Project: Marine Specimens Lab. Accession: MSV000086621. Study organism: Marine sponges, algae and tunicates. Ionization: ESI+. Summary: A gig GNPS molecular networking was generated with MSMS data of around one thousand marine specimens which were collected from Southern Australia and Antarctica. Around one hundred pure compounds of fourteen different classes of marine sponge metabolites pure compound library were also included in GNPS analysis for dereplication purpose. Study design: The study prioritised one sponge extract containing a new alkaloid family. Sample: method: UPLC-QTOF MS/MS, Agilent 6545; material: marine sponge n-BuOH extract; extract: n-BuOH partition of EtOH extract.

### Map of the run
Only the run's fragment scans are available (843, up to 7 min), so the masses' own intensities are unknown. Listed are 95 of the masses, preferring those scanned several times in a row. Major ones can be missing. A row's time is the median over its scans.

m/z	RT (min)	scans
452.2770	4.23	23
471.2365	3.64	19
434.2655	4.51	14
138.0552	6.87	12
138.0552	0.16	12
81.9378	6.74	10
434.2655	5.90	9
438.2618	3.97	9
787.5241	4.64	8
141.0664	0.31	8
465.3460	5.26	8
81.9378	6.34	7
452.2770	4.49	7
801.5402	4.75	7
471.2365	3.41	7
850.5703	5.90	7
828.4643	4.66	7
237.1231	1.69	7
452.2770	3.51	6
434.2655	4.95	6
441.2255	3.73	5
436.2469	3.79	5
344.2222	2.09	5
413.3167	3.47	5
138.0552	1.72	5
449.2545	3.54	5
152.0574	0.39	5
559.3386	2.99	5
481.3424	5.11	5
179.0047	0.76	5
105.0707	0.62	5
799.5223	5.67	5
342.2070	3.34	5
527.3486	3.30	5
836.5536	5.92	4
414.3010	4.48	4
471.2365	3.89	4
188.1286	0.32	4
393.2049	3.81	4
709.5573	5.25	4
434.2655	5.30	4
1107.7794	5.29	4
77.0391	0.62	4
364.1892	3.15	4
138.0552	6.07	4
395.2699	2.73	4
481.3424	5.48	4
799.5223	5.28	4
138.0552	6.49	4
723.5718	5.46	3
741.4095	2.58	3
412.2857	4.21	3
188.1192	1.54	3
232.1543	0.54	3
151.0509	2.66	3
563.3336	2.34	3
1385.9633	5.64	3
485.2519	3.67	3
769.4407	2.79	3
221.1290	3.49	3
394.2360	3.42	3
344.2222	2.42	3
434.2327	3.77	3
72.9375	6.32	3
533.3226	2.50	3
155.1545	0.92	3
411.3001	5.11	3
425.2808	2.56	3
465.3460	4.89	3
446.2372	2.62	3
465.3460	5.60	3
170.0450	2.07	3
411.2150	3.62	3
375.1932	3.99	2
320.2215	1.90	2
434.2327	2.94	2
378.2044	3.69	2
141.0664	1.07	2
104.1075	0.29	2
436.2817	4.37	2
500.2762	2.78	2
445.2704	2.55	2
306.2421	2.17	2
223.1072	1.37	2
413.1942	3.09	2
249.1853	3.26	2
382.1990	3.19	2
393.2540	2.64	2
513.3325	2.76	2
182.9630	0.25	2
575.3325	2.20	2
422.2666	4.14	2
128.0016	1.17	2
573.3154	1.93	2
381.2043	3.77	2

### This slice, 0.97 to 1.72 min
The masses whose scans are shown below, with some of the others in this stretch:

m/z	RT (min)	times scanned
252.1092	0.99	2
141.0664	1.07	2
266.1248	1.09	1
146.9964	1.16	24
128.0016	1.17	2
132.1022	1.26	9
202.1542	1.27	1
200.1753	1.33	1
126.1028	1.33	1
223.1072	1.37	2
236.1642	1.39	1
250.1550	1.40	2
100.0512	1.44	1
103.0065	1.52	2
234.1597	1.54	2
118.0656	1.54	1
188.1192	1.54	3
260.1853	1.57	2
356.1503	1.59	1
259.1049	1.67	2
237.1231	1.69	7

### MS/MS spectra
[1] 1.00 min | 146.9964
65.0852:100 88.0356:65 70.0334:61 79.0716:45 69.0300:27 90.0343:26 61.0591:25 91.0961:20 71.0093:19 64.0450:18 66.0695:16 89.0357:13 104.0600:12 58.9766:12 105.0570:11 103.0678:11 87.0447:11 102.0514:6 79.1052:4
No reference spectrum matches. No confident formula.

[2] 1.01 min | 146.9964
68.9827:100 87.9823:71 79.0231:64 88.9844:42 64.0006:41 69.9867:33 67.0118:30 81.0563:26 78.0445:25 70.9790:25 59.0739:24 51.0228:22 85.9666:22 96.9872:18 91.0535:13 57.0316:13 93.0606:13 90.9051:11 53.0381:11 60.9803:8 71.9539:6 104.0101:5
Reads as inorganic or metal-containing ion. This scan alone may not settle the call. (p = 0.78)

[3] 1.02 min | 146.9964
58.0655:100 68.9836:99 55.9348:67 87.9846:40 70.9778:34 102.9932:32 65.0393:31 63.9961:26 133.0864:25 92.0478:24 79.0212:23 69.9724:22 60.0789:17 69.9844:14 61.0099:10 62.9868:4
Reads as inorganic or metal-containing ion. This scan alone may not settle the call. (p = 0.78)

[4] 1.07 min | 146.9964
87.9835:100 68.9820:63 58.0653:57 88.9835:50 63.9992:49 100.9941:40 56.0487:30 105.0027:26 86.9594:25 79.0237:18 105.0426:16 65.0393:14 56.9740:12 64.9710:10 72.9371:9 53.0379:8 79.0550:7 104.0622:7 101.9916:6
Reads as inorganic or metal-containing ion. This scan alone may not settle the call. (p = 0.78)

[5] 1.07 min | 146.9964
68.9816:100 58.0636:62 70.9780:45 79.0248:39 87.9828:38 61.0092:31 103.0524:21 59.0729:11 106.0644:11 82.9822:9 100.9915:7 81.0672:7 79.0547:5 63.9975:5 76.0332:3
Reads as inorganic or metal-containing ion. (p = 0.80)

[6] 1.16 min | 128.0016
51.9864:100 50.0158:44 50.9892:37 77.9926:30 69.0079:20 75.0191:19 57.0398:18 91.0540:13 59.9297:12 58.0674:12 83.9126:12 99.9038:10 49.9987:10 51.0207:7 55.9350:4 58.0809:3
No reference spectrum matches. No confident formula. Low-mass fragments fit 69.0079 C2HN2O+.

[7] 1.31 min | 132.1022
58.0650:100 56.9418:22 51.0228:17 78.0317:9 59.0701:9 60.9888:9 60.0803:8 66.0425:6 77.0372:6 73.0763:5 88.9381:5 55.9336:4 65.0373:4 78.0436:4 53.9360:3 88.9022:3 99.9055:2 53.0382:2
The ion is C6H14NO2+. (p = 1.00). Class: Carboxylic acids and derivatives.
Annotated peaks:
- 51.0228 C4H3+
- 58.0650 C3H8N+ (C3H6O2 lost)
- 60.0803 C3H10N+ (C3H4O2 lost)

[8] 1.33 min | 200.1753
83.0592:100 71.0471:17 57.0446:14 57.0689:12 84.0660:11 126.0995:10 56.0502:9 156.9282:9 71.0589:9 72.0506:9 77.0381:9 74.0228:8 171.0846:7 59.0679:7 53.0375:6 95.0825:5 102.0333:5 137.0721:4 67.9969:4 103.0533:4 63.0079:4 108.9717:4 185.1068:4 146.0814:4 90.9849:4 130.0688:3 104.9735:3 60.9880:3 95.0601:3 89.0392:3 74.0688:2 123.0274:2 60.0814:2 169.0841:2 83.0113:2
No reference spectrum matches. Formula candidates: C10H22N3O+ 0.35. Low-mass fragments fit 71.0589 C3H7N2+, 57.0689 C4H9+, 57.0446 C2H5N2+, 56.0502 C3H6N+.

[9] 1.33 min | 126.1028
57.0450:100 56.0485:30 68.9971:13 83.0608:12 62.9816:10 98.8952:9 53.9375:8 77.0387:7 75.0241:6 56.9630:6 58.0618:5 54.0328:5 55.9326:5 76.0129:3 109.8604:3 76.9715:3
Likely formula C6H11N3 ([M+H]+, ion C6H12N3+). (p = 0.81).
Annotated peaks:
- 54.0328 C3H4N+ (C3H8N2 lost)
- 56.0485 C3H6N+ (C3H6N2 lost)
- 57.0450 C2H5N2+ (C4H7N lost)
- 83.0608 C4H7N2+ (C2H5N lost)

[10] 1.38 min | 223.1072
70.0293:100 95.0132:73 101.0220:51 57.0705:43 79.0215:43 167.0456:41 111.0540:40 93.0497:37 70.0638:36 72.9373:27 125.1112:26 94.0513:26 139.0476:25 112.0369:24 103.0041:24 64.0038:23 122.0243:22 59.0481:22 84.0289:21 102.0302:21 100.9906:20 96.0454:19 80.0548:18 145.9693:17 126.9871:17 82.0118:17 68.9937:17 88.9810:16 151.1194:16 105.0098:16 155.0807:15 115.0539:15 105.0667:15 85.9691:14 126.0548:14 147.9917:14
Best ion formula, uncertain: C11H15N2O3+. (p = 0.57).
Annotated peaks:
- 57.0705 C4H9+ (C7H6N2O3 lost)
- 59.0481 C3H7O+ (C8H8N2O2 lost)
- 70.0293 C3H4NO+ (C8H11NO2 lost)
- 70.0638 C4H8N+ (C7H7NO3 lost)
- 95.0132 C5H3O2+ (C6H12N2O lost)
- 96.0454 C5H6NO+ (C6H9NO2 lost)
- 101.0220 C4H5O3+ (C7H10N2 lost)
- 105.0667 C3H9N2O2+ (C8H6O lost)
- 111.0540 C5H7N2O+ (C6H8O2 lost)
- 115.0539 C9H7+ (C2H8N2O3 lost)
- 122.0243 C6H4NO2+ (C5H11NO lost)
- 126.0548 C6H8NO2+ (C5H7NO lost)
- 155.0807 C7H11N2O2+ (C4H4O lost)
- 167.0456 C7H7N2O3+ (C4H8 lost)

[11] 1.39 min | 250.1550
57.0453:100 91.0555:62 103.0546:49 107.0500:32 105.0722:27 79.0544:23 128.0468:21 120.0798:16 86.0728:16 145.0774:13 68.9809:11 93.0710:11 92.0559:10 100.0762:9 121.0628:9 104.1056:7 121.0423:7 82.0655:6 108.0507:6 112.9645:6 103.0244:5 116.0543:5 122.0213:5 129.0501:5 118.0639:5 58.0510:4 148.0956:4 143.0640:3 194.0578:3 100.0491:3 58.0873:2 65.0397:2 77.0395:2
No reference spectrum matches. Formula candidates: C13H20N3O2+ 0.22. Low-mass fragments fit 107.0500 C7H7O+, 104.1056 C5H14NO+, 103.0546 C8H7+, 93.0710 C7H9+, 82.0655 C5H8N+, 79.0544 C6H7+, 57.0453 C2H5N2+.

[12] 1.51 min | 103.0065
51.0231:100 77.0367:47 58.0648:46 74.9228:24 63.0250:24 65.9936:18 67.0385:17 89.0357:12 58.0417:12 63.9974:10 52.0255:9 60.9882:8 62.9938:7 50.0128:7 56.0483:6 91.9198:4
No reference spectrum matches. No confident formula.

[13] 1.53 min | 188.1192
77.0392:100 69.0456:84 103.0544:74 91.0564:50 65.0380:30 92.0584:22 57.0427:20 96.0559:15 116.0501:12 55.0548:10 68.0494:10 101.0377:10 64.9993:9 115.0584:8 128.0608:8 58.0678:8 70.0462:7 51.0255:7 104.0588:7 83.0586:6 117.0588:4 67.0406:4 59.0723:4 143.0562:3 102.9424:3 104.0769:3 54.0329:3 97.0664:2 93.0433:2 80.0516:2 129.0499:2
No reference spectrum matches. Formula candidates: C11H14N3+ 0.10. Low-mass fragments fit 116.0501 C8H6N+, 103.0544 C8H7+, 77.0392 C6H5+, 69.0456 C3H5N2+, 68.0494 C4H6N+, 55.0548 C4H7+.

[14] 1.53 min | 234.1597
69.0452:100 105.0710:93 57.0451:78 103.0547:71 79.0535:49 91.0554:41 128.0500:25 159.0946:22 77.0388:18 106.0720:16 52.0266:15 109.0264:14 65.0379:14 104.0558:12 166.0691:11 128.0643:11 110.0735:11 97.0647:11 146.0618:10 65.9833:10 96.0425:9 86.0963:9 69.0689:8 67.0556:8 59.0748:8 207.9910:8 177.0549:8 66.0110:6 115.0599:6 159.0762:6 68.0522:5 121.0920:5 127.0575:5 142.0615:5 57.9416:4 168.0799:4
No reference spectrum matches. Formula candidates: C13H20N3O+ 0.49. Low-mass fragments fit 103.0547 C8H7+, 86.0963 C5H12N+, 77.0388 C6H5+, 69.0689 C5H9+, 69.0452 C3H5N2+, 67.0556 C5H7+, 57.0451 C2H5N2+.

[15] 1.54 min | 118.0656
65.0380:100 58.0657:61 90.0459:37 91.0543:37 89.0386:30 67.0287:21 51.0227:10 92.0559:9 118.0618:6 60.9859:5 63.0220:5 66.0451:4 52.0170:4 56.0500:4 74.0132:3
The ion is C8H8N+. (p = 1.00). Class: Indoles and derivatives.
Annotated peaks:
- 51.0227 C4H3+ (C4H5N lost)
- 63.0220 C5H3+ (C3H5N lost)
- 65.0380 C5H5+ (C3H3N lost)
- 89.0386 C7H5+ (CH3N lost)
- 91.0543 C7H7+ (HCN lost)

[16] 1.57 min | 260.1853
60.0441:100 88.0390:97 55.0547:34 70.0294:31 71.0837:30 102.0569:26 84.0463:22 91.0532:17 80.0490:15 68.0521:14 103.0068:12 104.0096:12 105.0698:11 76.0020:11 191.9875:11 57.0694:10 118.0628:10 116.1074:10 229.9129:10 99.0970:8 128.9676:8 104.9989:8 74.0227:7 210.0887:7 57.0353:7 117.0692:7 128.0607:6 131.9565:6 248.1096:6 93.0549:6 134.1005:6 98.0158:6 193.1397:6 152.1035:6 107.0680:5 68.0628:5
Best ion formula, uncertain: C13H26NO4+. (p = 0.90). Class: Carboxylic acids and derivatives.
Annotated peaks:
- 55.0547 C4H7+
- 57.0694 C4H9+
- 60.0441 C2H6NO+
- 70.0294 C3H4NO+ (C10H22O3 lost)
- 74.0227 C2H4NO2+ (C11H22O2 lost)
- 76.0020 CH2NO3+ (C12H24O lost)
- 80.0490 C5H6N+
- 88.0390 C3H6NO2+ (C10H20O2 lost)
- 91.0532 C7H7+
- 93.0549 C3H9O3+ (C10H17NO lost)
- 105.0698 C8H9+
- 116.1074 C6H14NO+ (C7H12O3 lost)
- 117.0692 C9H9+

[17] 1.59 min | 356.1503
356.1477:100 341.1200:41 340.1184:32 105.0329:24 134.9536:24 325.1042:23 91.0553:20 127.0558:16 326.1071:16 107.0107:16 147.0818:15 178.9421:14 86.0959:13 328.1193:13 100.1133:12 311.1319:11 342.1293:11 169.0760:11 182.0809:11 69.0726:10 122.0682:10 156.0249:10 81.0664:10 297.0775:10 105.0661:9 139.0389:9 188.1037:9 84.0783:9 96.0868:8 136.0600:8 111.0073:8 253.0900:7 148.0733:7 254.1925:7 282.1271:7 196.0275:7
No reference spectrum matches. No confident formula. Precursor loses C2H4 to 328.1193, CH3NO to 311.1319, C3H9N to 297.0775. Low-mass fragments fit 100.1133 C6H14N+, 86.0959 C5H12N+. Commonly read as 86.0959 (leucine or isoleucine immonium), though other structures fit.

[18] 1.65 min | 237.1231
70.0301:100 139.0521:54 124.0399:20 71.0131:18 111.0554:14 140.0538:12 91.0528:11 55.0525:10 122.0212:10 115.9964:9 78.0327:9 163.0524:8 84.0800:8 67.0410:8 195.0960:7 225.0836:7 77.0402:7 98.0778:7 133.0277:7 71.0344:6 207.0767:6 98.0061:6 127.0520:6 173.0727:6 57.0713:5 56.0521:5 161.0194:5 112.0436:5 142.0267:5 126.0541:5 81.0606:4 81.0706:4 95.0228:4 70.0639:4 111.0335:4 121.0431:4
Best ion formula, uncertain: C12H17N2O3+. (p = 0.58).
Annotated peaks:
- 57.0713 C4H9+ (C8H8N2O3 lost)
- 70.0301 C3H4NO+ (C9H13NO2 lost)
- 70.0639 C4H8N+ (C8H9NO3 lost)
- 71.0131 C3H3O2+ (C9H14N2O lost)
- 78.0327 C5H4N+ (C7H13NO3 lost)
- 81.0706 C6H9+ (C6H8N2O3 lost)
- 84.0800 C5H10N+ (C7H7NO3 lost)
- 91.0528 C7H7+ (C5H10N2O3 lost)
- 95.0228 C4H3N2O+ (C8H14O2 lost)
- 111.0554 C5H7N2O+ (C7H10O2 lost)
- 124.0399 C6H6NO2+ (C6H11NO lost)
- 126.0541 C6H8NO2+ (C6H9NO lost)
- 133.0277 C8H5O2+ (C4H12N2O lost)
- 207.0767 C10H11N2O3+ (C2H6 lost)

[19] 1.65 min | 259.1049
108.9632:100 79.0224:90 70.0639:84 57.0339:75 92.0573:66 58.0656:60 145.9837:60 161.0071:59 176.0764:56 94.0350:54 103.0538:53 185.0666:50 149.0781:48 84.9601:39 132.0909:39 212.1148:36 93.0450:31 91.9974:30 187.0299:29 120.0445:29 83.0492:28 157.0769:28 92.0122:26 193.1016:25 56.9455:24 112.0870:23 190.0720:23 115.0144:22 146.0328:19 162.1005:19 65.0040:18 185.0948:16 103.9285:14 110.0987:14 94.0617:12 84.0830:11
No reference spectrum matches. No confident formula. Low-mass fragments fit 70.0639 C4H8N+, 58.0656 C3H8N+, 57.0339 C3H5O+. Commonly read as 70.0639 (proline immonium), though other structures fit.

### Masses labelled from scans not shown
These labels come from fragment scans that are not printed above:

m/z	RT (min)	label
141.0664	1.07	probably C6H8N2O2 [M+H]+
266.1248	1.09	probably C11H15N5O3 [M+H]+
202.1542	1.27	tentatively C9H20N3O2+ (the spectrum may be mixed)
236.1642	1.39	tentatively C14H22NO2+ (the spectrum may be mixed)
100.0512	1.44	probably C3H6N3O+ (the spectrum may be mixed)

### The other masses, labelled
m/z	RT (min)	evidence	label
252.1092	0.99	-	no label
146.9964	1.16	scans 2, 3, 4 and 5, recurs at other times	probably an inorganic or metal-containing ion (perhaps background, or a peak's tail)
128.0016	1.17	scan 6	no label
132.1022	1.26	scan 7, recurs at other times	C6H14NO2+ (perhaps background, or a peak's tail)
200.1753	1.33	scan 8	no label
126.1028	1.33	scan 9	probably C6H11N3 [M+H]+
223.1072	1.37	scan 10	tentatively C11H15N2O3+
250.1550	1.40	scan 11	no label
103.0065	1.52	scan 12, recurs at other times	no label (perhaps background, or a peak's tail)
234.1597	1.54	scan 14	no label
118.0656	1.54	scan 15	C8H8N+
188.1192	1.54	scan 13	no label
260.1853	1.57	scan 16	tentatively C13H26NO4+
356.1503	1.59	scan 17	no label
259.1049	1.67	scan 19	no label
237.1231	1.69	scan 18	tentatively C12H17N2O3+